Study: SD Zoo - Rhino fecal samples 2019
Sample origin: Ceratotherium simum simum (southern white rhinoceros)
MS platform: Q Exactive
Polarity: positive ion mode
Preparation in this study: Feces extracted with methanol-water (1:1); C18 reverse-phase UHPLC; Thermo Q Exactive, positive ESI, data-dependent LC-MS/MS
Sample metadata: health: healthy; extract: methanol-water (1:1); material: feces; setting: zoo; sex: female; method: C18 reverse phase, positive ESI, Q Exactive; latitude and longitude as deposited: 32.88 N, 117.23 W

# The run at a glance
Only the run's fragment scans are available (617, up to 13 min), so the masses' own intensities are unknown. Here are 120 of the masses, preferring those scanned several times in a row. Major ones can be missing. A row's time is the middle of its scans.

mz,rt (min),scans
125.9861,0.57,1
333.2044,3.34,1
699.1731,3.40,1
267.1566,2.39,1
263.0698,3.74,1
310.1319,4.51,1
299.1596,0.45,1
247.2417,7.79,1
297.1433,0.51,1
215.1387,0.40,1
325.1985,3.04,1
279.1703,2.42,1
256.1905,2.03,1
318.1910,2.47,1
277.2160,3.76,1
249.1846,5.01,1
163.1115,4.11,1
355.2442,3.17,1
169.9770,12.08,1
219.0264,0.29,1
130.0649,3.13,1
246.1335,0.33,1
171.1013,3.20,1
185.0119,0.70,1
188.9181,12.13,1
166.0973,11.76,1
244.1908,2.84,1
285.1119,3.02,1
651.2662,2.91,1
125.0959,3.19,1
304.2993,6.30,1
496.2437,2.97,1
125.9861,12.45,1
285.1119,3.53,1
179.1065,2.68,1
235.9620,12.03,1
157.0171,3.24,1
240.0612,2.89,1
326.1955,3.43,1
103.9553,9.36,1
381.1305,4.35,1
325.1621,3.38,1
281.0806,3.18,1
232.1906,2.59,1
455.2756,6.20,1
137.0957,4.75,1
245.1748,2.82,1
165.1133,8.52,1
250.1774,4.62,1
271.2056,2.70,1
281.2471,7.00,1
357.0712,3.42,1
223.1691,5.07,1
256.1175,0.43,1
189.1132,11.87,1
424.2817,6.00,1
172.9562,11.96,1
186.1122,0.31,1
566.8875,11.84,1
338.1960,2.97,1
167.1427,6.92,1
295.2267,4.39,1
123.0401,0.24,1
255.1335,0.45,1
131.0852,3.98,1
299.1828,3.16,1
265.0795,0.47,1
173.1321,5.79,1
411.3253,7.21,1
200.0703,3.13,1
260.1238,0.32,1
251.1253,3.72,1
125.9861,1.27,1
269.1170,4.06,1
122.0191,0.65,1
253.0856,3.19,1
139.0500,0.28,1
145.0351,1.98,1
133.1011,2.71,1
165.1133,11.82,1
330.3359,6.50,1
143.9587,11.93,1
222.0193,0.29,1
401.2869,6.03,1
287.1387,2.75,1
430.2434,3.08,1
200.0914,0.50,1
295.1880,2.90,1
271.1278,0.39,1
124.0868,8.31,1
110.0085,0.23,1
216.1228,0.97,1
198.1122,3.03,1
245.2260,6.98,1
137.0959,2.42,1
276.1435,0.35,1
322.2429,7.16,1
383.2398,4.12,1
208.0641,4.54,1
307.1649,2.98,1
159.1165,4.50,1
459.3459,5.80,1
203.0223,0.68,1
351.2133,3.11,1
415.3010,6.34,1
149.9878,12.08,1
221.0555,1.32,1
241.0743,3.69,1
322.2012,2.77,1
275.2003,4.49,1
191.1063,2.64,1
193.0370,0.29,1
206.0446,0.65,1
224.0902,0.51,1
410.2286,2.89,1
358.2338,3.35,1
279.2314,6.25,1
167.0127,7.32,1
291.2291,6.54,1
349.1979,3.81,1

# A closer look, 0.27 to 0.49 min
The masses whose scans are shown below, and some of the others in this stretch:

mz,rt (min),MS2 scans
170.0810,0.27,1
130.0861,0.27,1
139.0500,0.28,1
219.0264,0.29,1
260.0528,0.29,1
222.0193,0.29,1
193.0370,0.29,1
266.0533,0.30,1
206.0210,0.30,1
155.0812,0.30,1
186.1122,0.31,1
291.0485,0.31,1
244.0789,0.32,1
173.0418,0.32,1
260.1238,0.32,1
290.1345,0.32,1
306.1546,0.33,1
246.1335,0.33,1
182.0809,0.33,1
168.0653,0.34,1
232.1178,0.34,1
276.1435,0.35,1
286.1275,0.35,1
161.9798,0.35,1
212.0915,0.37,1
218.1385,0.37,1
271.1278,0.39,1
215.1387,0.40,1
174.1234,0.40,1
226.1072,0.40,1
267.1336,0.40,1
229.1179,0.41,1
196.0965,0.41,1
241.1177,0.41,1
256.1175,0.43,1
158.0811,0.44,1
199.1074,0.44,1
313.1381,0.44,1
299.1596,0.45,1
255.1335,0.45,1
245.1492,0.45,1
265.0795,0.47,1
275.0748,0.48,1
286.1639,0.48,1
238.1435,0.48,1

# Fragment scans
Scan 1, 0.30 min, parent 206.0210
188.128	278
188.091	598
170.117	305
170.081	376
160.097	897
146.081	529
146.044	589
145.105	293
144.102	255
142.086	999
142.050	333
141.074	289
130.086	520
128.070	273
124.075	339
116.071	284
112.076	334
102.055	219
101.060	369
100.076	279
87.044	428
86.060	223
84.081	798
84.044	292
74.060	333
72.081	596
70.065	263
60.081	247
Ion formula probably C8H9KNO3+. This ion alone may not settle the call. Much of the strong signal is not assigned to this ion.

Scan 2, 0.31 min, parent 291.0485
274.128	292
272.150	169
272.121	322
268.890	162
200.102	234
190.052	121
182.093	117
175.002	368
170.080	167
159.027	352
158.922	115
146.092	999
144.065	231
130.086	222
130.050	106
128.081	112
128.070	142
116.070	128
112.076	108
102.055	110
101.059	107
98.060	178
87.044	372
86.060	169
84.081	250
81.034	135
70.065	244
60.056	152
Ion formula probably C10H12KN4O4+.
Peaks: 182.093 C8H12N3O2+; 170.080 C8H12NO3+; 144.065 C6H10NO3+; 130.050 C5H8NO3+; 128.081 C5H10N3O+; 128.070 C6H10NO2+; 116.070 C5H10NO2+; 112.076 C6H10NO+; 102.055 C4H8NO2+; 101.059 C5H9O2+; 98.060 C5H8NO+; 87.044 C4H7O2+; 86.060 C4H8NO+; 84.081 C5H10N+; 81.034 C5H5O+; 70.065 C4H8N+

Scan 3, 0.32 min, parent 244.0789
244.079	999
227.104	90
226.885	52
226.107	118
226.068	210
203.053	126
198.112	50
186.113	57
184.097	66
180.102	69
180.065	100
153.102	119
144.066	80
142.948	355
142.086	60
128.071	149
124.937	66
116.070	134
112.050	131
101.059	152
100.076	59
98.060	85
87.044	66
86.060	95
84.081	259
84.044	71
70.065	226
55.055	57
Likely formula C8H15NO6 ([M+Na]+, ion C8H15NNaO6+). A better scan would help confirm this.
Peaks: 244.079 C8H15NNaO6+ precursor; 226.068 C8H13NNaO5+ (H2O lost); 203.053 C6H12NaO6+ (C2H3N lost); 144.066 C6H10NO3+; 142.086 C7H12NO2+; 128.071 C6H10NO2+; 116.070 C5H10NO2+; 101.059 C5H9O2+; 100.076 C5H10NO+; 98.060 C5H8NO+; 87.044 C4H7O2+; 86.060 C4H8NO+; 84.081 C5H10N+; 84.044 C4H6NO+; 70.065 C4H8N+; 55.055 C4H7+

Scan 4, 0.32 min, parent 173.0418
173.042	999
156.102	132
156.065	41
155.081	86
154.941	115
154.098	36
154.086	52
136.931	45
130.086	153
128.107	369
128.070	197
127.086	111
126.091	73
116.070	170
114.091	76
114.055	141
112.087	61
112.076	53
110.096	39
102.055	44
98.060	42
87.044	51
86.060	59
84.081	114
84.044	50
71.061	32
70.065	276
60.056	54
Fragments with one fitting formula: 87.044 C4H7O2+.

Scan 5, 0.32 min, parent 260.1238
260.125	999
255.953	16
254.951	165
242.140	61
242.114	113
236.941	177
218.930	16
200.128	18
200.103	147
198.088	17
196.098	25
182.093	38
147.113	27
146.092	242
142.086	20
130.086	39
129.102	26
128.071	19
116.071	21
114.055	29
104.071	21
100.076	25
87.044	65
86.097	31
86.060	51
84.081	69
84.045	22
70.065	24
Likely formula C10H17N3O5 ([M+H]+, ion C10H18N3O5+). A better scan would help confirm this.
Peaks: 260.125 C10H18N3O5+ precursor; 242.114 C10H16N3O4+ (H2O lost); 200.103 C8H14N3O3+ (C2H4O2 lost); 198.088 C8H12N3O3+ (C2H6O2 lost); 182.093 C8H12N3O2+ (C2H6O3 lost); 147.113 C6H15N2O2+; 146.092 C5H12N3O2+; 142.086 C7H12NO2+; 130.086 C6H12NO2+; 129.102 C6H13N2O+; 128.071 C6H10NO2+; 116.071 C5H10NO2+; 114.055 C5H8NO2+; 104.071 C4H10NO2+; 100.076 C5H10NO+; 87.044 C4H7O2+; 86.097 C5H12N+; 86.060 C4H8NO+; 84.081 C5H10N+; 84.045 C4H6NO+; 70.065 C4H8N+

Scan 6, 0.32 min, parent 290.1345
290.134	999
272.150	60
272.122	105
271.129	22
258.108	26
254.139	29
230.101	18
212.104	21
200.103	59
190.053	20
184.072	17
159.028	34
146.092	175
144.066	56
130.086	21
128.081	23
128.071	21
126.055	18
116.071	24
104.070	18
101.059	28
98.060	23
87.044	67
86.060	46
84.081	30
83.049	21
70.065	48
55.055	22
Ion formula probably C11H20N3O6+. The call may need more than this one scan.
Peaks: 290.134 C11H20N3O6+ precursor; 258.108 C10H16N3O5+ (CH4O lost); 230.101 C10H16NO5+ (CH4N2O lost); 212.104 C9H14N3O3+ (C2H6O3 lost); 200.103 C8H14N3O3+ (C3H6O3 lost); 159.028 C4H5N3O4+•; 146.092 C5H12N3O2+; 144.066 C6H10NO3+; 130.086 C6H12NO2+; 128.081 C5H10N3O+; 128.071 C6H10NO2+; 126.055 C6H8NO2+; 116.071 C5H10NO2+; 104.070 C4H10NO2+; 101.059 C5H9O2+; 98.060 C5H8NO+; 87.044 C4H7O2+; 86.060 C4H8NO+; 84.081 C5H10N+; 83.049 C5H7O+; 70.065 C4H8N+; 55.055 C4H7+

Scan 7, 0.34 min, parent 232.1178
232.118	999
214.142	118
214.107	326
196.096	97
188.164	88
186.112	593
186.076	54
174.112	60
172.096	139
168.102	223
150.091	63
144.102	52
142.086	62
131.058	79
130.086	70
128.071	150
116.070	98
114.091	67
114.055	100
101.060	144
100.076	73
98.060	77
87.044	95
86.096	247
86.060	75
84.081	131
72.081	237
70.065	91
Tentatively CC(C)C(C(=O)O)N1CC(O)CC1C(=O)O (C10H17NO5, [M+H]+).
Candidates for C10H17NO5 [M+H]+, with the chance of each: CC(C)C(C(=O)O)N1CC(O)CC1C(=O)O (55%); aminoadipic-acid-C4:0, CCCC(=O)NC(CCCC(=O)O)C(=O)O (8%); O=C(O)CCCCN1CC(=O)C(O)C1CO (5%); O=C(O)C1CCCN2C(CO)C(O)C(O)C12 (3%); O=C(O)CCCCN1CC(O)CC1C(=O)O (in silico) (3%); not listed (26%)
Peaks: 232.118 C10H18NO5+ precursor; 214.107 C10H16NO4+ (H2O lost); 196.096 C10H14NO3+ (2 H2O lost); 186.112 C9H16NO3+ (CH2O2 lost); 186.076 C8H12NO4+ (C2H6O lost); 174.112 C8H16NO3+ (C2H2O2 lost); 172.096 C8H14NO3+ (C2H4O2 lost); 168.102 C9H14NO2+ (CH2O2 + H2O lost); 150.091 C9H12NO+; 144.102 C7H14NO2+ (C3H4O3 lost); 142.086 C7H12NO2+ (C3H6O3 lost); 130.086 C6H12NO2+; 128.071 C6H10NO2+; 116.070 C5H10NO2+; 114.091 C6H12NO+; 114.055 C5H8NO2+; 101.060 C5H9O2+; 100.076 C5H10NO+; 98.060 C5H8NO+; 87.044 C4H7O2+; 86.096 C5H12N+; 86.060 C4H8NO+; 84.081 C5H10N+; 72.081 C4H10N+; 70.065 C4H8N+

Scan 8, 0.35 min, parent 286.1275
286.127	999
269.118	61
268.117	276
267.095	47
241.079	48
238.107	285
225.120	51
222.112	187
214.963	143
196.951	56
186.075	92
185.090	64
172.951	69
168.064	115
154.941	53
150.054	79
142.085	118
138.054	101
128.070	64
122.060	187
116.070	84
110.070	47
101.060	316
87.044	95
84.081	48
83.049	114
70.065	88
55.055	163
Ion formula probably C13H20NO6+.
Peaks: 286.127 C13H20NO6+ precursor; 268.117 C13H18NO5+ (H2O lost); 238.107 C12H16NO4+ (CH4O2 lost); 222.112 C12H16NO3+ (CH2O2 + H2O lost); 142.085 C7H12NO2+; 128.070 C6H10NO2+; 122.060 C7H8NO+; 116.070 C5H10NO2+; 101.060 C5H9O2+; 87.044 C4H7O2+; 84.081 C5H10N+; 83.049 C5H7O+; 70.065 C4H8N+; 55.055 C4H7+

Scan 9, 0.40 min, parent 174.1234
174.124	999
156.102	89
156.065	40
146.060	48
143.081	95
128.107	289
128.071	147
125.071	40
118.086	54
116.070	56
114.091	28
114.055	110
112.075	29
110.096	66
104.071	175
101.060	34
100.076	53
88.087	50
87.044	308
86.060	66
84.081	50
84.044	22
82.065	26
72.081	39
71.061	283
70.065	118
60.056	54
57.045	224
Likely formula C7H15N3O2 ([M+H]+, ion C7H16N3O2+). Likely class: Carboxylic acids and derivatives.
Candidates for C7H15N3O2 [M+H]+, with the chance of each: CN=C(NC)NCCCC(=O)O (in silico) (21%); not listed (79%)
Peaks: 174.124 C7H16N3O2+ precursor; 143.081 C6H11N2O2+ (CH5N lost); 128.071 C6H10NO2+ (CH6N2 lost); 125.071 C6H9N2O+; 118.086 C5H12NO2+ (C2H4N2 lost); 116.070 C5H10NO2+ (C2H6N2 lost); 114.091 C6H12NO+ (CH4N2O lost); 114.055 C5H8NO2+ (C2H8N2 lost); 112.075 C6H10NO+ (CH6N2O lost); 104.071 C4H10NO2+ (C3H6N2 lost); 101.060 C5H9O2+ (C2H7N3 lost); 100.076 C5H10NO+ (C2H6N2O lost); 88.087 C3H10N3+ (C4H6O2 lost); 87.044 C4H7O2+ (C3H9N3 lost); 86.060 C4H8NO+ (C3H8N2O lost); 84.081 C5H10N+ (C2H6N2O2 lost); 84.044 C4H6NO+ (C3H10N2O lost); 82.065 C5H8N+ (C2H8N2O2 lost); 72.081 C4H10N+; 71.061 C3H7N2+; 70.065 C4H8N+; 57.045 C2H5N2+

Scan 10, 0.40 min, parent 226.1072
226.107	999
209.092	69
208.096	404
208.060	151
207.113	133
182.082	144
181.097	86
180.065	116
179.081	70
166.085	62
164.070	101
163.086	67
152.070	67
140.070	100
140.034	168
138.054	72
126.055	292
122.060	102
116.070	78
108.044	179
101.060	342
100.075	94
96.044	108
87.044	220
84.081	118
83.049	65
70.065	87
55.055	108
The ion is C11H16NO4+.
Peaks: 226.107 C11H16NO4+ precursor; 208.096 C11H14NO3+ (H2O lost); 182.082 C9H12NO3+ (C2H4O lost); 180.065 C9H10NO3+ (C2H6O lost); 166.085 C9H12NO2+ (C2H4O2 lost); 164.070 C9H10NO2+ (C2H6O2 lost); 152.070 C8H10NO2+ (C3H6O2 lost); 140.070 C7H10NO2+ (C4H6O2 lost); 140.034 C6H6NO3+ (C5H10O lost); 138.054 C7H8NO2+ (C4H8O2 lost); 126.055 C6H8NO2+; 122.060 C7H8NO+; 116.070 C5H10NO2+; 108.044 C6H6NO+; 101.060 C5H9O2+; 100.075 C5H10NO+; 96.044 C5H6NO+; 87.044 C4H7O2+; 84.081 C5H10N+; 83.049 C5H7O+; 70.065 C4H8N+; 55.055 C4H7+

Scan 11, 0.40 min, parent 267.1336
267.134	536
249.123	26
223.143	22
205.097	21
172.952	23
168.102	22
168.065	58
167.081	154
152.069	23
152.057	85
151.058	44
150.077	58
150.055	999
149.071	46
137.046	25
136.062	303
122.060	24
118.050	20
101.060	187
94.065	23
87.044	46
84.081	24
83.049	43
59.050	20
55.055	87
The ion is C13H19N2O4+. This ion alone may not settle the call.
Peaks: 267.134 C13H19N2O4+ precursor; 168.065 C8H10NO3+ (C5H9NO lost); 167.081 C8H11N2O2+; 150.055 C8H8NO2+; 149.071 C8H9N2O+; 101.060 C5H9O2+; 87.044 C4H7O2+; 83.049 C5H7O+; 55.055 C4H7+

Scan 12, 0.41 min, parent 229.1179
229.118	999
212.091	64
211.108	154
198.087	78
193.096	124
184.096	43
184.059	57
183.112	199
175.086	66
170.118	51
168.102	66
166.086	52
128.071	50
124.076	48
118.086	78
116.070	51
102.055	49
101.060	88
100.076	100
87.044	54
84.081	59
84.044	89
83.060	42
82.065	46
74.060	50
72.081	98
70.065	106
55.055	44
The ion is C10H17N2O4+.
Peaks: 229.118 C10H17N2O4+ precursor; 212.091 C10H14NO4+ (NH3 lost); 211.108 C10H15N2O3+ (H2O lost); 193.096 C10H13N2O2+ (2 H2O lost); 184.059 C8H10NO4+ (C2H7N lost); 183.112 C9H15N2O2+ (CH2O2 lost); 175.086 C10H11N2O+ (3 H2O lost); 170.118 C9H16NO2+ (CHNO2 lost); 168.102 C9H14NO2+ (CH3NO2 lost); 166.086 C9H12NO2+ (CH5NO2 lost); 128.071 C6H10NO2+; 124.076 C7H10NO+; 118.086 C5H12NO2+; 116.070 C5H10NO2+; 102.055 C4H8NO2+; 101.060 C5H9O2+; 100.076 C5H10NO+; 87.044 C4H7O2+; 84.081 C5H10N+; 84.044 C4H6NO+; 83.060 C4H7N2+; 82.065 C5H8N+; 74.060 C3H8NO+; 72.081 C4H10N+; 70.065 C4H8N+; 55.055 C4H7+

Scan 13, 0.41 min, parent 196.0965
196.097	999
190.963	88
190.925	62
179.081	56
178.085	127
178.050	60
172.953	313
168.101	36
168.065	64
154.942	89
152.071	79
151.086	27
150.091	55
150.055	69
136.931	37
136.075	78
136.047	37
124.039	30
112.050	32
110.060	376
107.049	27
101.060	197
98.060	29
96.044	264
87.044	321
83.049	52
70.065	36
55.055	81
The ion is C10H14NO3+.
Peaks: 196.097 C10H14NO3+ precursor; 168.101 C9H14NO2+ (CO lost); 168.065 C8H10NO3+ (C2H4 lost); 152.071 C8H10NO2+ (C2H4O lost); 150.091 C9H12NO+ (CH2O2 lost); 150.055 C8H8NO2+ (C2H6O lost); 136.075 C8H10NO+ (C2H4O2 lost); 124.039 C6H6NO2+ (C4H8O lost); 110.060 C6H8NO+ (C4H6O2 lost); 107.049 C7H7O+ (C3H7NO2 lost); 101.060 C5H9O2+ (C5H5NO lost); 98.060 C5H8NO+ (C5H6O2 lost); 96.044 C5H6NO+; 87.044 C4H7O2+; 83.049 C5H7O+; 70.065 C4H8N+; 55.055 C4H7+

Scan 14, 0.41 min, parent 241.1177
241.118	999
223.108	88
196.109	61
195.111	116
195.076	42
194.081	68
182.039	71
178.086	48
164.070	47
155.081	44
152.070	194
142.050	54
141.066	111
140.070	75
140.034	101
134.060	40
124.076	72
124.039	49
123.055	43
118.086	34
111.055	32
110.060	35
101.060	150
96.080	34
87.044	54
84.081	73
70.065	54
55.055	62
The ion is C11H17N2O4+.
Peaks: 241.118 C11H17N2O4+ precursor; 223.108 C11H15N2O3+ (H2O lost); 195.076 C9H11N2O3+ (C2H6O lost); 194.081 C10H12NO3+ (CH5NO lost); 178.086 C10H12NO2+ (CH5NO2 lost); 164.070 C9H10NO2+ (C2H7NO2 lost); 155.081 C7H11N2O2+ (C4H6O2 lost); 152.070 C8H10NO2+ (C3H7NO2 lost); 142.050 C6H8NO3+ (C5H9NO lost); 141.066 C6H9N2O2+; 140.070 C7H10NO2+; 140.034 C6H6NO3+; 134.060 C8H8NO+; 124.076 C7H10NO+; 124.039 C6H6NO2+; 123.055 C6H7N2O+; 118.086 C5H12NO2+; 111.055 C5H7N2O+; 110.060 C6H8NO+; 101.060 C5H9O2+; 96.080 C6H10N+; 87.044 C4H7O2+; 84.081 C5H10N+; 70.065 C4H8N+; 55.055 C4H7+

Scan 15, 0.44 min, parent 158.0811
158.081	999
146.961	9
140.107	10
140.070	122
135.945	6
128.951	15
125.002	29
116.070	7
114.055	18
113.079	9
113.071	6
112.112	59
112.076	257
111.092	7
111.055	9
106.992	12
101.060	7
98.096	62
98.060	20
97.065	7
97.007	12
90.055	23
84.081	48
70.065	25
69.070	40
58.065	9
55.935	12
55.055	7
Likely formula C7H11NO3 ([M+H]+, ion C7H12NO3+).
Peaks: 158.081 C7H12NO3+ precursor; 140.070 C7H10NO2+ (H2O lost); 114.055 C5H8NO2+ (C2H4O lost); 112.076 C6H10NO+ (CH2O2 lost); 98.060 C5H8NO+ (C2H4O2 lost); 90.055 C3H8NO2+ (C4H4O lost); 84.081 C5H10N+ (C2H2O3 lost); 70.065 C4H8N+ (C3H4O3 lost); 69.070 C5H9+ (C2H3NO3 lost)

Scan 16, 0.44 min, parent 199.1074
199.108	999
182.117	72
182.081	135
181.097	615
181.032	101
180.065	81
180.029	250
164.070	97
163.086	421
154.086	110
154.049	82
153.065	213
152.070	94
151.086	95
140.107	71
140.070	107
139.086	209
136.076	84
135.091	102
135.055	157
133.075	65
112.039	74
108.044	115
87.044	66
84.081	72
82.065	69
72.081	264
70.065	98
The ion is C9H15N2O3+.
Peaks: 199.108 C9H15N2O3+ precursor; 182.081 C9H12NO3+ (NH3 lost); 181.097 C9H13N2O2+ (H2O lost); 164.070 C9H10NO2+ (H2O + NH3 lost); 163.086 C9H11N2O+ (2 H2O lost); 154.086 C8H12NO2+ (CH3NO lost); 154.049 C7H8NO3+ (C2H7N lost); 153.065 C7H9N2O2+ (C2H6O lost); 152.070 C8H10NO2+ (CH5NO lost); 151.086 C8H11N2O+ (CH4O2 lost); 140.107 C8H14NO+ (CHNO2 lost); 140.070 C7H10NO2+ (C2H5NO lost); 139.086 C7H11N2O+ (C2H4O2 lost); 136.076 C8H10NO+ (CH5NO2 lost); 135.091 C8H11N2+ (CH2O2 + H2O lost); 135.055 C7H7N2O+; 133.075 C8H9N2+; 112.039 C5H6NO2+ (C4H9NO lost); 108.044 C6H6NO+ (C3H9NO2 lost); 87.044 C4H7O2+; 84.081 C5H10N+; 82.065 C5H8N+; 72.081 C4H10N+; 70.065 C4H8N+

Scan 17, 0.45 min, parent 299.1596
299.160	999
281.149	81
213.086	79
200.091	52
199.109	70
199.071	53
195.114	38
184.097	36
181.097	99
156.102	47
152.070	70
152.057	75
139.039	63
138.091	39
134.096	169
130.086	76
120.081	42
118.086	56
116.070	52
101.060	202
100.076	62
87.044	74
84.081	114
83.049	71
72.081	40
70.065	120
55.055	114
Likely formula C14H22N2O5 ([M+H]+, ion C14H23N2O5+).
Peaks: 299.160 C14H23N2O5+ precursor; 281.149 C14H21N2O4+ (H2O lost); 213.086 C9H13N2O4+ (C5H10O lost); 200.091 C9H14NO4+ (C5H9NO lost); 199.071 C8H11N2O4+; 195.114 C10H15N2O2+; 184.097 C9H14NO3+; 181.097 C9H13N2O2+; 156.102 C8H14NO2+; 152.070 C8H10NO2+; 152.057 C7H8N2O2+•; 139.039 C7H7O3+; 138.091 C8H12NO+; 134.096 C9H12N+; 130.086 C6H12NO2+; 120.081 C8H10N+; 118.086 C5H12NO2+; 116.070 C5H10NO2+; 101.060 C5H9O2+; 100.076 C5H10NO+; 87.044 C4H7O2+; 84.081 C5H10N+; 83.049 C5H7O+; 72.081 C4H10N+; 70.065 C4H8N+; 55.055 C4H7+

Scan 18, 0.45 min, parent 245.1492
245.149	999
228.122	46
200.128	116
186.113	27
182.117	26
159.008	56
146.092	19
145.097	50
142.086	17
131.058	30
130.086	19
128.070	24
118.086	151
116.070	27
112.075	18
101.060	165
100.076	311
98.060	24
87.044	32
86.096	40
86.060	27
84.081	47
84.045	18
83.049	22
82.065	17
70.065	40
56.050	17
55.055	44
The ion is C11H21N2O4+. Likely class: Carboxylic acids and derivatives.
Peaks: 245.149 C11H21N2O4+ precursor; 228.122 C11H18NO4+ (NH3 lost); 200.128 C10H18NO3+ (CH3NO lost); 186.113 C9H16NO3+ (C2H5NO lost); 182.117 C10H16NO2+ (CH5NO2 lost); 145.097 C6H13N2O2+; 142.086 C7H12NO2+; 130.086 C6H12NO2+; 128.070 C6H10NO2+; 118.086 C5H12NO2+; 116.070 C5H10NO2+; 112.075 C6H10NO+; 101.060 C5H9O2+; 100.076 C5H10NO+; 98.060 C5H8NO+; 87.044 C4H7O2+; 86.096 C5H12N+; 86.060 C4H8NO+; 84.081 C5H10N+; 84.045 C4H6NO+; 83.049 C5H7O+; 82.065 C5H8N+; 70.065 C4H8N+; 56.050 C3H6N+; 55.055 C4H7+

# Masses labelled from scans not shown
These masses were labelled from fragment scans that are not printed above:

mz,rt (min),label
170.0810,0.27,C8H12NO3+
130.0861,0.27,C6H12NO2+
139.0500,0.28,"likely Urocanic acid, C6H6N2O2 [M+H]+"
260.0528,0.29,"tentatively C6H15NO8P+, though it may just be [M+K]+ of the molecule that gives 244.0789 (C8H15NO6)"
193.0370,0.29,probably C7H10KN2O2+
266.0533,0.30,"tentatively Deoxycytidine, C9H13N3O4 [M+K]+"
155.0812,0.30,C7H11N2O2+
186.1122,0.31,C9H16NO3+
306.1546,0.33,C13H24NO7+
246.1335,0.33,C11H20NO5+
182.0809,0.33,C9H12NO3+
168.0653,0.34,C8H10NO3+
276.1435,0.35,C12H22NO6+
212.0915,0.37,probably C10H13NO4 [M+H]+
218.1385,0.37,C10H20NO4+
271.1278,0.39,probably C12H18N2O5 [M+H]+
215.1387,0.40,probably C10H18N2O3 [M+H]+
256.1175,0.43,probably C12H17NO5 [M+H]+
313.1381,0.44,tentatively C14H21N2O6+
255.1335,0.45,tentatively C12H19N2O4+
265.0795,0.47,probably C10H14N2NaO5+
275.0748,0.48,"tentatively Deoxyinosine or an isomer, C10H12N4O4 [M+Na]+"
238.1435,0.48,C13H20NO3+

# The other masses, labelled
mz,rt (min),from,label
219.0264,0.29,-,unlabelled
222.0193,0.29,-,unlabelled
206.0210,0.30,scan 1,tentatively C8H9KNO3+ (the spectrum may be mixed)
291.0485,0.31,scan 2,tentatively C10H12KN4O4+
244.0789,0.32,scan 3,probably C8H15NO6 [M+Na]+
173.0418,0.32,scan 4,unlabelled
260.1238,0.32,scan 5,probably C10H17N3O5 [M+H]+
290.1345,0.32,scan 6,tentatively C11H20N3O6+
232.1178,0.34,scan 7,"tentatively CC(C)C(C(=O)O)N1CC(O)CC1C(=O)O, C10H17NO5 [M+H]+"
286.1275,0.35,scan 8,tentatively C13H20NO6+
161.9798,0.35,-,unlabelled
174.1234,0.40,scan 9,probably C7H15N3O2 [M+H]+
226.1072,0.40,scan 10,C11H16NO4+
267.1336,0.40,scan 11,probably C13H19N2O4+
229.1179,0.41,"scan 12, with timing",probably [M+NH4]+ of the molecule that gives 212.0915 (C10H13NO4)
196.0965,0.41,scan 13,C10H14NO3+
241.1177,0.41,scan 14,C11H17N2O4+
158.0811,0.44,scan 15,probably C7H11NO3 [M+H]+
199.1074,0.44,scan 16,C9H15N2O3+
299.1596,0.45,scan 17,probably C14H22N2O5 [M+H]+
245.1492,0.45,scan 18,C11H21N2O4+
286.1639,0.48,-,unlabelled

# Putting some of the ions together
- At 0.37 min, 2 masses probably come from one molecule, C10H13NO4: 212.0915 [M+H]+ and 229.1179 [M+NH4]+.